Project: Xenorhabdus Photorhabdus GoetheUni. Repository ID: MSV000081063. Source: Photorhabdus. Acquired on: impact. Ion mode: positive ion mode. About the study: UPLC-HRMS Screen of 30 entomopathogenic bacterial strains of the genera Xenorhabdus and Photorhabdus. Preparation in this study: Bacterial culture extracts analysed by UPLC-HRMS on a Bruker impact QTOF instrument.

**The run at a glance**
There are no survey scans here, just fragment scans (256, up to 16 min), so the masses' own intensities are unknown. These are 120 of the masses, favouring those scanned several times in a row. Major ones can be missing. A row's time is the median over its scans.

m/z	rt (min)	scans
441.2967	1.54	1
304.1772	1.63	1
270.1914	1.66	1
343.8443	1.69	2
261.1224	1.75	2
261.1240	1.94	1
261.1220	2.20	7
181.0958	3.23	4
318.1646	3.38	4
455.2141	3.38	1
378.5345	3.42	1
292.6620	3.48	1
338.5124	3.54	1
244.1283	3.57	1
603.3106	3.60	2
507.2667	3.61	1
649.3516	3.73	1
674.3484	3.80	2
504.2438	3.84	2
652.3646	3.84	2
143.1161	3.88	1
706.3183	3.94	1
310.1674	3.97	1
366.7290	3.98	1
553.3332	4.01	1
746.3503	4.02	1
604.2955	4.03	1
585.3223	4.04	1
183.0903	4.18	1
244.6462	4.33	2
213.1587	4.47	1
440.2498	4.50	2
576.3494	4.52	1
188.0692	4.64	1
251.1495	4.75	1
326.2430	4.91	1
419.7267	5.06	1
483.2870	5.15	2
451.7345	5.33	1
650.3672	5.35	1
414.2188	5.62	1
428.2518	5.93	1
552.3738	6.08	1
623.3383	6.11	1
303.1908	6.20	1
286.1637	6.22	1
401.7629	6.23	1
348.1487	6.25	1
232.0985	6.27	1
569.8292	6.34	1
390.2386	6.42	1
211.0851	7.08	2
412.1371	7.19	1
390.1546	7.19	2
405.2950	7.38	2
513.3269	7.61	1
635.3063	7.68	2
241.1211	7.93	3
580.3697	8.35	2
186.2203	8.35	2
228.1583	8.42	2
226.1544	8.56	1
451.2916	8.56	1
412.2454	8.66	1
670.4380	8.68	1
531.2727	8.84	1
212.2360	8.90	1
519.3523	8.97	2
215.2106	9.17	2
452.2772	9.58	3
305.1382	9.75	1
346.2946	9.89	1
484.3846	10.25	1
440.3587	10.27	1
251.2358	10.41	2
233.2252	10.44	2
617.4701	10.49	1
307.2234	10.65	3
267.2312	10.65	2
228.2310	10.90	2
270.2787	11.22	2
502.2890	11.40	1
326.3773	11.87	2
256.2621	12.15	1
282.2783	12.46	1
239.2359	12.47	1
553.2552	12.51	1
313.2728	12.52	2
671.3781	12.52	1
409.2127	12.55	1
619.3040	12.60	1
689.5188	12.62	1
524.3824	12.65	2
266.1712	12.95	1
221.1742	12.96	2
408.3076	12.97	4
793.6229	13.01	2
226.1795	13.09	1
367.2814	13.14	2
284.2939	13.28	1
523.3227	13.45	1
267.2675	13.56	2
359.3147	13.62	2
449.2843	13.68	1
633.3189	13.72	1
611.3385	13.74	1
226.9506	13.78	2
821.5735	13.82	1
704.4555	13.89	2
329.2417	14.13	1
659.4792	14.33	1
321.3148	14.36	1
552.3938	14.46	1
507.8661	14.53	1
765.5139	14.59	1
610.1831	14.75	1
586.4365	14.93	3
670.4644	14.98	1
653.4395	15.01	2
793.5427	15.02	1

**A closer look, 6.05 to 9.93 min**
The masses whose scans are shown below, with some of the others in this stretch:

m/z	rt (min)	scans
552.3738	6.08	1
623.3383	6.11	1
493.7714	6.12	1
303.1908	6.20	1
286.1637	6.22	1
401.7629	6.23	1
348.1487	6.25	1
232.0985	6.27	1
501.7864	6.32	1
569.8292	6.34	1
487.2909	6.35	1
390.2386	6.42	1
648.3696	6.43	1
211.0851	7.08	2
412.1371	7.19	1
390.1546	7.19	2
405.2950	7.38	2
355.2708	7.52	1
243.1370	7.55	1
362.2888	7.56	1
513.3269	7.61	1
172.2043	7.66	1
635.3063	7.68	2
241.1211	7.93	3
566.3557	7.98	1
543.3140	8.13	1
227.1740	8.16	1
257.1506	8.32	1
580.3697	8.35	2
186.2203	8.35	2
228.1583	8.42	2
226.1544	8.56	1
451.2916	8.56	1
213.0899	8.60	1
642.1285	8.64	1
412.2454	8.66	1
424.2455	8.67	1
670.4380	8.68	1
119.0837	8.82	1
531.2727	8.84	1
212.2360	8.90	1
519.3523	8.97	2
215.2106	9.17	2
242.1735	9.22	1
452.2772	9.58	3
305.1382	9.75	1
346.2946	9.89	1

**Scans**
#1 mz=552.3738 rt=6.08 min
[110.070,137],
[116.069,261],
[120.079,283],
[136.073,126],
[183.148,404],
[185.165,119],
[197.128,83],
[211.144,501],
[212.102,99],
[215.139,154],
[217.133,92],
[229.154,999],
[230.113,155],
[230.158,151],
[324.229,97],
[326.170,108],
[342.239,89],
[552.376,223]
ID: Ion formula probably C28H50N5O6+. Estimated probability 0.56.
Peak formulas, by exact mass:
- 552.376 = C28H50N5O6+ precursor
- 326.170 = C15H24N3O5+
- 217.133 = C13H17N2O+
- 212.102 = C9H14N3O3+
- 197.128 = C10H17N2O2+
- 185.165 = C10H21N2O+
- 183.148 = C10H19N2O+
- 136.073 = C8H10NO+
- 120.079 = C8H10N+
- 116.069 = C5H10NO2+
- 110.070 = C5H8N3+
Ranked candidates for C28H49N5O6 [M+H]+:
- CCC(C)C(N)C(=O)N1CCCC1C(=O)NC(C(=O)N1CCCC1C(=O)NC(C(=O)O)C(C)CC)C(C)CC (in silico) (0.16)
- none of these (0.84)

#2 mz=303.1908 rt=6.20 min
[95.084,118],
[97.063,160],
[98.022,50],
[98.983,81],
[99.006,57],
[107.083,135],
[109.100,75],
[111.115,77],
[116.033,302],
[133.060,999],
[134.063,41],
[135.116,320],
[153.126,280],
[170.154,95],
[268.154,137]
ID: Likely formula C14H26N2O5 ([M+H]+, ion C14H27N2O5+). Estimated probability 0.99. Class: Carboxylic acids and derivatives.
Peak formulas, by exact mass:
- 268.154 = C14H22NO4+
- 153.126 = C10H17O+
- 135.116 = C10H15+
- 133.060 = C4H9N2O3+
- 116.033 = C4H6NO3+
- 111.115 = C8H15+
- 109.100 = C8H13+
- 107.083 = C8H11+
- 99.006 = C4H3O3+
- 98.022 = C4H4NO2+
- 97.063 = C6H9O+
- 95.084 = C7H11+

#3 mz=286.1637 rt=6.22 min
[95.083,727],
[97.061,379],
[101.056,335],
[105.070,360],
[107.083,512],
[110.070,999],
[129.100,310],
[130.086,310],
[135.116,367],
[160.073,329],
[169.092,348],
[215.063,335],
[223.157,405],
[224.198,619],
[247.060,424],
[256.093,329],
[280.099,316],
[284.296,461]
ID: Elutes with scan 2, and the two masses fit one molecule, C14H26N2O5, as [M+H]+ there and [M+H-NH3]+ here. The ion is then C14H24NO5+.

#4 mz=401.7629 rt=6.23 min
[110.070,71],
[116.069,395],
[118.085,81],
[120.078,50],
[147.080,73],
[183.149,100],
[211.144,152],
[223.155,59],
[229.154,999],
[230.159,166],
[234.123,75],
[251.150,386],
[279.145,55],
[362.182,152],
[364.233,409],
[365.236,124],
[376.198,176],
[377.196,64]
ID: By mass alone: 118.085 C5H12NO2+, 116.069 C5H10NO2+. No confident formula. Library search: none.

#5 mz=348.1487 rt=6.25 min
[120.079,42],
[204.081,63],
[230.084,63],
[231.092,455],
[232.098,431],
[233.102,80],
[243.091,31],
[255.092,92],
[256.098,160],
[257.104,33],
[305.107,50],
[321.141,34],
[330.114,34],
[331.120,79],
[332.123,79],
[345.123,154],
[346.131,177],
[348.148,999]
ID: Likely formula C24H17N3 ([M+H]+, ion C24H18N3+). Estimated probability 0.99. Class: Indoles and derivatives.
Peak formulas, by exact mass:
- 348.148 = C24H18N3+ precursor
- 331.120 = C24H15N2+
- 305.107 = C22H13N2+
- 243.091 = C17H11N2+
- 231.092 = C16H11N2+
- 120.079 = C8H10N+
Ranked candidates for C24H17N3 [M+H]+:
- 2,3-bis(1H-indol-3-yl)-1H-indole, c1ccc2c(-c3[nH]c4ccccc4c3-c3c[nH]c4ccccc34)c[nH]c2c1 (0.17)
- 2,6-bis(1H-indol-2-yl)-1H-indole, c1ccc2[nH]c(-c3ccc4cc(-c5cc6ccccc6[nH]5)[nH]c4c3)cc2c1 (0.04)
- 2,3-bis(1H-indol-2-yl)-1H-indole, c1ccc2[nH]c(-c3[nH]c4ccccc4c3-c3cc4ccccc4[nH]3)cc2c1 (0.03)
- 1,5-bis(1H-indol-2-yl)indole, c1ccc2[nH]c(-c3ccc4c(ccn4-c4cc5ccccc5[nH]4)c3)cc2c1 (0.03)
- 7-(1H-indol-4-yl)-4-(1H-indol-7-yl)-1H-indole, c1cc(-c2ccc(-c3cccc4[nH]ccc34)c3[nH]ccc23)c2[nH]ccc2c1 (0.03)
- none of these (0.70)

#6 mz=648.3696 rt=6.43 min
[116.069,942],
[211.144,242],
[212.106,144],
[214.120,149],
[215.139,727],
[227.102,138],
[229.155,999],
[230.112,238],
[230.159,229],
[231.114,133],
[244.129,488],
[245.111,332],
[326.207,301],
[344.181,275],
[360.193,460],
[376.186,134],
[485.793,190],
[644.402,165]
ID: By mass alone: 116.069 C5H10NO2+. Candidate ion formulas, none certain: C33H55NNaO10+ 0.09. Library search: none.

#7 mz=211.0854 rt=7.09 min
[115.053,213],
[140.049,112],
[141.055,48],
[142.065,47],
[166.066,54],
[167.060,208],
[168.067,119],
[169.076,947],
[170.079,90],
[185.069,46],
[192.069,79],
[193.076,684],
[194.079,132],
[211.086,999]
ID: [M+H]+ of C13H10N2O. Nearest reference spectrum 1-acetyl beta carboline, CC(=O)c1nccc2c1[nH]c1ccccc12; the fit is partial, so an isomer is as likely. Compound class: Alkaloids and derivatives / Harmala alkaloids.
Peak formulas, by exact mass:
- 211.086 = C13H11N2O+ precursor
- 193.076 = C13H9N2+
- 185.069 = C11H9N2O+
- 169.076 = C11H9N2+
- 167.060 = C11H7N2+

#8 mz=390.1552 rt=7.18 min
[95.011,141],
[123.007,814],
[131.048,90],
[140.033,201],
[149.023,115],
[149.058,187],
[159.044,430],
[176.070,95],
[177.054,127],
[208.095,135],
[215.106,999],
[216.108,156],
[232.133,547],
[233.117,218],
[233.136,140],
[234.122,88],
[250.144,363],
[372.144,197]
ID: Likely formula C20H23NO7 ([M+H]+, ion C20H24NO7+). Estimated probability 0.97.
Peak formulas, by exact mass:
- 372.144 = C20H22NO6+
- 233.117 = C14H17O3+
- 232.133 = C14H18NO2+
- 215.106 = C14H15O2+
- 208.095 = C11H14NO3+
- 177.054 = C10H9O3+
- 176.070 = C10H10NO2+
- 159.044 = C10H7O2+
- 149.058 = C9H9O2+
- 149.023 = C8H5O3+
- 140.033 = C6H6NO3+
- 131.048 = C9H7O+
- 95.011 = C5H3O2+
Ranked candidates for C20H23NO7 [M+H]+:
- AI-77-F, CC(C)CC(NC(=O)C(O)C1C=CC(=O)O1)C1Cc2cccc(O)c2C(=O)O1 (0.24)
- CC(C)CC(NC(=O)C=C1C=CC(=O)O1)C(O)Cc1cccc(O)c1C(=O)O (in silico) (0.03)
- none of these (0.73)

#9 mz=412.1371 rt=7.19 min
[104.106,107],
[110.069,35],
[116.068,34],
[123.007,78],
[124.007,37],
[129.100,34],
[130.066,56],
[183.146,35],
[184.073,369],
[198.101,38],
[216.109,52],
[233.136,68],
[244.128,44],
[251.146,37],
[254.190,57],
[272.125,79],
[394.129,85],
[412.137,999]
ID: Elutes with scan 8, and together they fit one molecule, C20H23NO7, as [M+H]+ there and [M+Na]+ here. Without that clue: Candidate ion formulas, none certain: C19H24ClFN3O4+ 0.74. The first would be C19H23ClFN3O4 as [M+H]+. If C19H24ClFN3O4+: assigned product ions: 394.129 C19H22ClFN3O3+, 254.190 C18H24N+, 216.109 C12H14N3O+, 183.146 C10H19N2O+, 129.100 C6H13N2O+, 116.068 C5H10NO2+, 110.069 C5H8N3+, 104.106 C5H14NO+. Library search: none.

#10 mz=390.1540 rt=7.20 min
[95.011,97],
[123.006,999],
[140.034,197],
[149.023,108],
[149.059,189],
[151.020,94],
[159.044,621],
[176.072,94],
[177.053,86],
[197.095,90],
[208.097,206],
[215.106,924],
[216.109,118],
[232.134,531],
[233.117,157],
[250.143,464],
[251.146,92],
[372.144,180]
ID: Likely formula C20H23NO7 ([M+H]+, ion C20H24NO7+). Estimated probability 0.98.
Peak formulas, by exact mass:
- 372.144 = C20H22NO6+
- 250.143 = C14H20NO3+
- 232.134 = C14H18NO2+
- 215.106 = C14H15O2+
- 208.097 = C11H14NO3+
- 197.095 = C14H13O+
- 177.053 = C10H9O3+
- 159.044 = C10H7O2+
- 149.059 = C9H9O2+
- 149.023 = C8H5O3+
- 140.034 = C6H6NO3+
- 95.011 = C5H3O2+
Ranked candidates for C20H23NO7 [M+H]+:
- AI-77-F, CC(C)CC(NC(=O)C(O)C1C=CC(=O)O1)C1Cc2cccc(O)c2C(=O)O1 (0.24)
- CC(C)CC(NC(=O)C=C1C=CC(=O)O1)C(O)Cc1cccc(O)c1C(=O)O (in silico) (0.03)
- none of these (0.73)

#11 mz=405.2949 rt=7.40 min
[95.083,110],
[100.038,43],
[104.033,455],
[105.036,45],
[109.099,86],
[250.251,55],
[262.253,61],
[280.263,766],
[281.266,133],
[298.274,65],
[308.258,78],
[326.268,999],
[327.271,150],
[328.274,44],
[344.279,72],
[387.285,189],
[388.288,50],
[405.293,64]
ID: Likely formula C20H40N2O6 ([M+H]+, ion C20H41N2O6+). Estimated probability 0.75.
Peak formulas, by exact mass:
- 405.293 = C20H41N2O6+ precursor
- 387.285 = C20H39N2O5+
- 344.279 = C19H38NO4+
- 326.268 = C19H36NO3+
- 308.258 = C19H34NO2+
- 298.274 = C18H36NO2+
- 280.263 = C18H34NO+
- 262.253 = C18H32N+
- 250.251 = C17H32N+
- 109.099 = C8H13+
- 104.033 = C3H6NO3+
- 100.038 = C4H6NO2+

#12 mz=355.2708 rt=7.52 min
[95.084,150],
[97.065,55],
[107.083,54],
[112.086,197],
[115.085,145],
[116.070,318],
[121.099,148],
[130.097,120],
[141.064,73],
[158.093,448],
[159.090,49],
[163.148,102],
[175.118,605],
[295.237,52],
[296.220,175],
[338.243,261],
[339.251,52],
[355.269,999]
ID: Likely formula C18H34N4O3 ([M+H]+, ion C18H35N4O3+). Estimated probability 0.96. Class: Carboxylic acids and derivatives.
Peak formulas, by exact mass:
- 355.269 = C18H35N4O3+ precursor
- 338.243 = C18H32N3O3+
- 296.220 = C17H30NO3+
- 295.237 = C17H31N2O2+
- 175.118 = C6H15N4O2+
- 163.148 = C12H19+
- 159.090 = C10H11N2+
- 141.064 = C6H9N2O2+
- 130.097 = C5H12N3O+
- 121.099 = C9H13+
- 116.070 = C5H10NO2+
- 115.085 = C5H11N2O+
- 112.086 = C5H10N3+
- 107.083 = C8H11+
- 97.065 = C6H9O+
- 95.084 = C7H11+

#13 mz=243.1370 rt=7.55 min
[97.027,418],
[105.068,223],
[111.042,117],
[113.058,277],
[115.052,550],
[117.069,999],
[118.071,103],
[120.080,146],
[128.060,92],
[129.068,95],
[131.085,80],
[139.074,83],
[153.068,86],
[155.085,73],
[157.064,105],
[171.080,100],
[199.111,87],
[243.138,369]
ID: The ion is best explained as C16H19O2+.
Peak formulas, by exact mass:
- 243.138 = C16H19O2+ precursor
- 199.111 = C14H15O+
- 171.080 = C12H11O+
- 157.064 = C11H9O+
- 155.085 = C12H11+
- 153.068 = C12H9+
- 139.074 = C8H11O2+
- 131.085 = C10H11+
- 129.068 = C10H9+
- 117.069 = C9H9+
- 115.052 = C9H7+
- 113.058 = C6H9O2+
- 111.042 = C6H7O2+
- 105.068 = C8H9+
- 97.027 = C5H5O2+

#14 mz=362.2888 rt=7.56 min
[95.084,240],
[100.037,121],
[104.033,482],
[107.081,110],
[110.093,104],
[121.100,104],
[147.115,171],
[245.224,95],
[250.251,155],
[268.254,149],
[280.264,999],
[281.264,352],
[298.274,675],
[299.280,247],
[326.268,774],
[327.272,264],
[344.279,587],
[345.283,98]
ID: Level 4: C19H39NO5 | [M+H]+.
Peak formulas, by exact mass:
- 344.279 = C19H38NO4+
- 326.268 = C19H36NO3+
- 298.274 = C18H36NO2+
- 280.264 = C18H34NO+
- 250.251 = C17H32N+
- 245.224 = C18H29+
- 147.115 = C11H15+
- 121.100 = C9H13+
- 104.033 = C3H6NO3+
- 100.037 = C4H6NO2+
- 95.084 = C7H11+

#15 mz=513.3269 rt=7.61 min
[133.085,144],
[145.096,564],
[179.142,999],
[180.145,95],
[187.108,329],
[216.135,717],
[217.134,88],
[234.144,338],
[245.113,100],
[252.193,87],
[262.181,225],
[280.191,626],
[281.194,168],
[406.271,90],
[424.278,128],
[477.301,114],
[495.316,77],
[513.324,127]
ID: Mass differences fit 2 H2O to 477.301. No confident formula. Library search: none.

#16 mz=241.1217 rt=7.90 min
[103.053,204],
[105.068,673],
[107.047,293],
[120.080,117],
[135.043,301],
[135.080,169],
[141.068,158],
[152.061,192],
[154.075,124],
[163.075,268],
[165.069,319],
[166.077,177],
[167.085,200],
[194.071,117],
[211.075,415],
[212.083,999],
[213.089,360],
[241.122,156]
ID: Precursor ion composition C16H17O2+; no structure assigned.
Peak formulas, by exact mass:
- 241.122 = C16H17O2+ precursor
- 211.075 = C14H11O2+
- 167.085 = C13H11+
- 165.069 = C13H9+
- 163.075 = C10H11O2+
- 141.068 = C11H9+
- 135.080 = C9H11O+
- 135.043 = C8H7O2+
- 107.047 = C7H7O+
- 105.068 = C8H9+
- 103.053 = C8H7+

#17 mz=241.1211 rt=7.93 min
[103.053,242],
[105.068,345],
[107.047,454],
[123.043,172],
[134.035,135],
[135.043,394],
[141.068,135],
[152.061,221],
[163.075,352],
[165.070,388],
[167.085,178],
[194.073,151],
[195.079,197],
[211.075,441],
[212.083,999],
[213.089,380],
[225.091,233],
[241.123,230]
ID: The ion is best explained as C16H17O2+.
Peak formulas, by exact mass:
- 241.123 = C16H17O2+ precursor
- 225.091 = C15H13O2+
- 211.075 = C14H11O2+
- 195.079 = C14H11O+
- 167.085 = C13H11+
- 163.075 = C10H11O2+
- 141.068 = C11H9+
- 135.043 = C8H7O2+
- 123.043 = C7H7O2+
- 107.047 = C7H7O+
- 105.068 = C8H9+
- 103.053 = C8H7+

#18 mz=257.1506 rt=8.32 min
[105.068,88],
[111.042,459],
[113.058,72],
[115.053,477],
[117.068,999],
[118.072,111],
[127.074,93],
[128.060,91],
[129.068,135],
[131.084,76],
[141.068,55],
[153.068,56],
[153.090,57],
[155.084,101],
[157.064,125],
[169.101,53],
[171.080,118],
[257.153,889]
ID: Ion formula probably C17H21O2+. Another ion of the same compound would help confirm this. Estimated probability 0.62.
Peak formulas, by exact mass:
- 257.153 = C17H21O2+ precursor
- 171.080 = C12H11O+
- 169.101 = C13H13+
- 157.064 = C11H9O+
- 155.084 = C12H11+
- 153.090 = C9H13O2+
- 153.068 = C12H9+
- 141.068 = C11H9+
- 131.084 = C10H11+
- 129.068 = C10H9+
- 127.074 = C7H11O2+
- 117.068 = C9H9+
- 115.053 = C9H7+
- 113.058 = C6H9O2+
- 111.042 = C6H7O2+
- 105.068 = C8H9+

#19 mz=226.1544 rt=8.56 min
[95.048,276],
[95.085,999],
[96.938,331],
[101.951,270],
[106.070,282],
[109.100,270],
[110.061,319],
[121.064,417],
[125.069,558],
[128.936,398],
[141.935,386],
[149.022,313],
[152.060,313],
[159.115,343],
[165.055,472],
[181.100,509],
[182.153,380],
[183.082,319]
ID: No confident formula. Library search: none.

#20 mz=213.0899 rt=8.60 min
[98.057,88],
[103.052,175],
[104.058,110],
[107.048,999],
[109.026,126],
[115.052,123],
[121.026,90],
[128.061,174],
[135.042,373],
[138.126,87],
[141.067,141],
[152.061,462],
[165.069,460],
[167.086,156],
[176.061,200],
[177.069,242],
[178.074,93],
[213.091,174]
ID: The ion is C14H13O2+. Estimated probability 1.00.
Peak formulas, by exact mass:
- 213.091 = C14H13O2+ precursor
- 177.069 = C14H9+
- 167.086 = C13H11+
- 165.069 = C13H9+
- 141.067 = C11H9+
- 135.042 = C8H7O2+
- 121.026 = C7H5O2+
- 115.052 = C9H7+
- 109.026 = C6H5O2+
- 107.048 = C7H7O+
- 103.052 = C8H7+

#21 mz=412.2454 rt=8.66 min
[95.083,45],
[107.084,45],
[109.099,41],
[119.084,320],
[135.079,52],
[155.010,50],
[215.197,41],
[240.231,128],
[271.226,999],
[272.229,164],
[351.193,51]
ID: lysophosphatidylethanolamine; LPE 13:0; C18H38NO7P; [M+H]+. Branching and the place of the chain on the backbone are not determined.
Peak formulas, by exact mass:
- 351.193 = C16H32O6P+
- 271.226 = C16H31O3+
- 240.231 = C15H30NO+
- 215.197 = C13H27O2+
- 135.079 = C9H11O+
- 119.084 = C9H11+
- 109.099 = C8H13+
- 107.084 = C8H11+
- 95.083 = C7H11+

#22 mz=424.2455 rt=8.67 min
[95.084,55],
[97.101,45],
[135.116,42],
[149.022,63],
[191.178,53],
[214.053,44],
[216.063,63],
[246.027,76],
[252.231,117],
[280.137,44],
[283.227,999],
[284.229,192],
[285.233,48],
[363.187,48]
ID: [M+H]+ of LPE 14:1, C19H38NO7P (rule-based lipid annotation).
Peak formulas, by exact mass:
- 363.187 = C17H32O6P+
- 283.227 = C17H31O3+
- 252.231 = C16H30NO+
- 191.178 = C14H23+
- 149.022 = C8H5O3+
- 135.116 = C10H15+
- 97.101 = C7H13+
- 95.084 = C7H11+

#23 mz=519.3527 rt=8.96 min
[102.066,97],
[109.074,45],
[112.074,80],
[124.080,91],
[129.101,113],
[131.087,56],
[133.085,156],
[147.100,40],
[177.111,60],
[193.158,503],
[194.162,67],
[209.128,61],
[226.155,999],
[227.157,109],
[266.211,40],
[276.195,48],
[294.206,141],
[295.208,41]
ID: Likely formula C28H46N4O5 ([M+H]+, ion C28H47N4O5+). Estimated probability 0.99. Class: Carboxylic acids and derivatives.
Peak formulas, by exact mass:
- 276.195 = C17H26NO2+
- 266.211 = C16H28NO2+
- 193.158 = C13H21O+
- 147.100 = C7H15O3+
- 129.101 = C6H13N2O+
- 112.074 = C6H10NO+
- 109.074 = C6H9N2+
- 102.066 = C3H8N3O+
Ranked candidates:
- CC(C)CCCCCC=CC=CC(=O)NC(C(=O)NC1CCCCNC(=O)C=CC(C)NC1=O)C(C)O as [M+H]+ (0.43)
- CC(C)CCCCCC=CC=CC(=O)NC(C(=O)NC1CC(O)CCNC(=O)CCC(C)NC1=O)C(C)O as [M+H-H2O]+ (0.06)
- none of these (0.51)

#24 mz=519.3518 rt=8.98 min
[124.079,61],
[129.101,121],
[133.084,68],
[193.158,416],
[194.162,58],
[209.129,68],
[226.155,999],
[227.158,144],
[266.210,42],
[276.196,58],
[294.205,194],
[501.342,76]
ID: Likely formula C28H46N4O5 ([M+H]+, ion C28H47N4O5+). Estimated probability 0.99. Class: Carboxylic acids and derivatives.
Peak formulas, by exact mass:
- 501.342 = C28H45N4O4+
- 294.205 = C17H28NO3+
- 276.196 = C17H26NO2+
- 266.210 = C16H28NO2+
- 193.158 = C13H21O+
- 129.101 = C6H13N2O+
Ranked candidates:
- CC(C)CCCCCC=CC=CC(=O)NC(C(=O)NC1CCCCNC(=O)C=CC(C)NC1=O)C(C)O as [M+H]+ (0.43)
- CC(C)CCCCCC=CC=CC(=O)NC(C(=O)NC1CC(O)CCNC(=O)CCC(C)NC1=O)C(C)O as [M+H-H2O]+ (0.06)
- none of these (0.51)

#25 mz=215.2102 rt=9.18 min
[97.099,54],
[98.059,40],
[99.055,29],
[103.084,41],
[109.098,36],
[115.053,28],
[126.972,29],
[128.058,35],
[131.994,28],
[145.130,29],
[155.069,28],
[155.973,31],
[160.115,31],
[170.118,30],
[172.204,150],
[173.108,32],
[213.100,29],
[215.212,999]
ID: Mass differences fit HNCO to 172.204. By mass alone: 172.204 C11H26N+, 103.084 C4H11N2O+, 97.099 C7H13+. Candidate ion formulas, none certain: C12H27N2O+ 0.16. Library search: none.

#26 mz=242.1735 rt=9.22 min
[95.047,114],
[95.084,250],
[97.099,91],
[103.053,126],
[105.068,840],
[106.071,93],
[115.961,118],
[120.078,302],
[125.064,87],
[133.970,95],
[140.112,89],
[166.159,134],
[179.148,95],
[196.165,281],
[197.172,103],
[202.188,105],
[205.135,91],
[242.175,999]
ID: Ion formula probably C13H24NO3+. Estimated probability 0.58.
Peak formulas, by exact mass:
- 242.175 = C13H24NO3+ precursor
- 120.078 = C8H10N+
- 105.068 = C8H9+
- 103.053 = C8H7+
- 97.099 = C7H13+
- 95.084 = C7H11+
- 95.047 = C6H7O+

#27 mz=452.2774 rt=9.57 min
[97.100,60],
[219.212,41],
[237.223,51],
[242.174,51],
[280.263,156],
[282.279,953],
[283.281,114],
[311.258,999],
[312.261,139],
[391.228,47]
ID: Lipid: LPE 16:1 (C21H42NO7P, [M+H]+).
Peak formulas, by exact mass:
- 311.258 = C19H35O3+
- 282.279 = C18H36NO+
- 280.263 = C18H34NO+
- 242.174 = C13H24NO3+
- 97.100 = C7H13+

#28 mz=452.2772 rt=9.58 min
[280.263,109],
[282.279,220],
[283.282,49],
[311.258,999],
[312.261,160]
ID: Level 3: LPE 16:1 | C21H42NO7P | [M+H]+.
Peak formulas, by exact mass:
- 311.258 = C19H35O3+
- 282.279 = C18H36NO+
- 280.263 = C18H34NO+

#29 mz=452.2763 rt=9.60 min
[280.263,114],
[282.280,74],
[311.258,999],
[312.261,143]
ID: Lipid: LPE 16:1 (C21H42NO7P, [M+H]+).
Peak formulas, by exact mass:
- 311.258 = C19H35O3+
- 282.280 = C18H36NO+
- 280.263 = C18H34NO+

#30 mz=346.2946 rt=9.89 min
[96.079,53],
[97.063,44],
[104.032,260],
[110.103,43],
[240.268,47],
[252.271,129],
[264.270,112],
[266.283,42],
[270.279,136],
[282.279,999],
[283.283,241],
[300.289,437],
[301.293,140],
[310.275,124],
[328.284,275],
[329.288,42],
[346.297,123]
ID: Ion formula probably C19H40NO4+. The call may need more than this one scan. Estimated probability 0.53.
Peak formulas, by exact mass:
- 328.284 = C19H38NO3+
- 300.289 = C18H38NO2+
- 282.279 = C18H36NO+
- 270.279 = C17H36NO+
- 266.283 = C18H36N+
- 240.268 = C16H34N+
- 97.063 = C6H9O+

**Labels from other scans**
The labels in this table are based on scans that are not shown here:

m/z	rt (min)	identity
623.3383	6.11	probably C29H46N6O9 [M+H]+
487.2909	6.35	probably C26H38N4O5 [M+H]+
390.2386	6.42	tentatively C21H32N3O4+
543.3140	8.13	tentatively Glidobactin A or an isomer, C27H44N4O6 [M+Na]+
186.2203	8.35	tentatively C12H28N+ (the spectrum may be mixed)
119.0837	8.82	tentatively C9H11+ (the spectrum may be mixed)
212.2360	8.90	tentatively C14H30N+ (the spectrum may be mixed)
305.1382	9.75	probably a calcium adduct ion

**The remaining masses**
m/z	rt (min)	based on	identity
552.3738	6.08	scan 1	tentatively C28H50N5O6+
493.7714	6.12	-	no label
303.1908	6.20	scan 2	probably C14H26N2O5 [M+H]+
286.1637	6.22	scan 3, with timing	probably [M+H-NH3]+ of the molecule that gives 303.1908 (C14H26N2O5)
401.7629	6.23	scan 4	no label
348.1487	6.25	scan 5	probably C24H17N3 [M+H]+
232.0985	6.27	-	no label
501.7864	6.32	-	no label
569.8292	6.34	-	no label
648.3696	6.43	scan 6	no label
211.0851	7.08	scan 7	tentatively 1-acetyl beta carboline or an isomer, C13H10N2O [M+H]+
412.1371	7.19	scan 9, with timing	probably [M+Na]+ of the molecule that gives 390.1546 (C20H23NO7)
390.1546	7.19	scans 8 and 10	probably C20H23NO7 [M+H]+
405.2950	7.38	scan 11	probably C20H40N2O6 [M+H]+
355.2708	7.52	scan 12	probably C18H34N4O3 [M+H]+
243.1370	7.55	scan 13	C16H19O2+
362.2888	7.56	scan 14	probably C19H39NO5 [M+H]+
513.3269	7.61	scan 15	no label
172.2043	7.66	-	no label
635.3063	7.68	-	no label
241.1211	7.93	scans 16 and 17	C16H17O2+
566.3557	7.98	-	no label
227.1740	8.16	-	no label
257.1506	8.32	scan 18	tentatively C17H21O2+
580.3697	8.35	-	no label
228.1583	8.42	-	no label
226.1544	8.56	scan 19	no label
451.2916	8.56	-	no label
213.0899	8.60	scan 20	C14H13O2+
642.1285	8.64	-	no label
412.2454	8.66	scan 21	LPE 13:0, C18H38NO7P [M+H]+
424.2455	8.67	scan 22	LPE 14:1, C19H38NO7P [M+H]+
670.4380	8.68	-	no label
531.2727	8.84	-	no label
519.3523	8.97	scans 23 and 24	probably C28H46N4O5 [M+H]+
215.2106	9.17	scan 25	no label
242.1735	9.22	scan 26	tentatively C13H24NO3+
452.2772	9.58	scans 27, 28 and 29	LPE 16:1, C21H42NO7P [M+H]+
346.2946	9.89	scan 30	tentatively C19H40NO4+

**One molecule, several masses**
- At 6.20 min, 2 masses probably come from one molecule, C14H26N2O5: 303.1908 [M+H]+ and 286.1637 [M+H-NH3]+.
- At 7.19 min, 2 masses probably come from one molecule, C20H23NO7: 390.1546 [M+H]+ and 412.1371 [M+Na]+.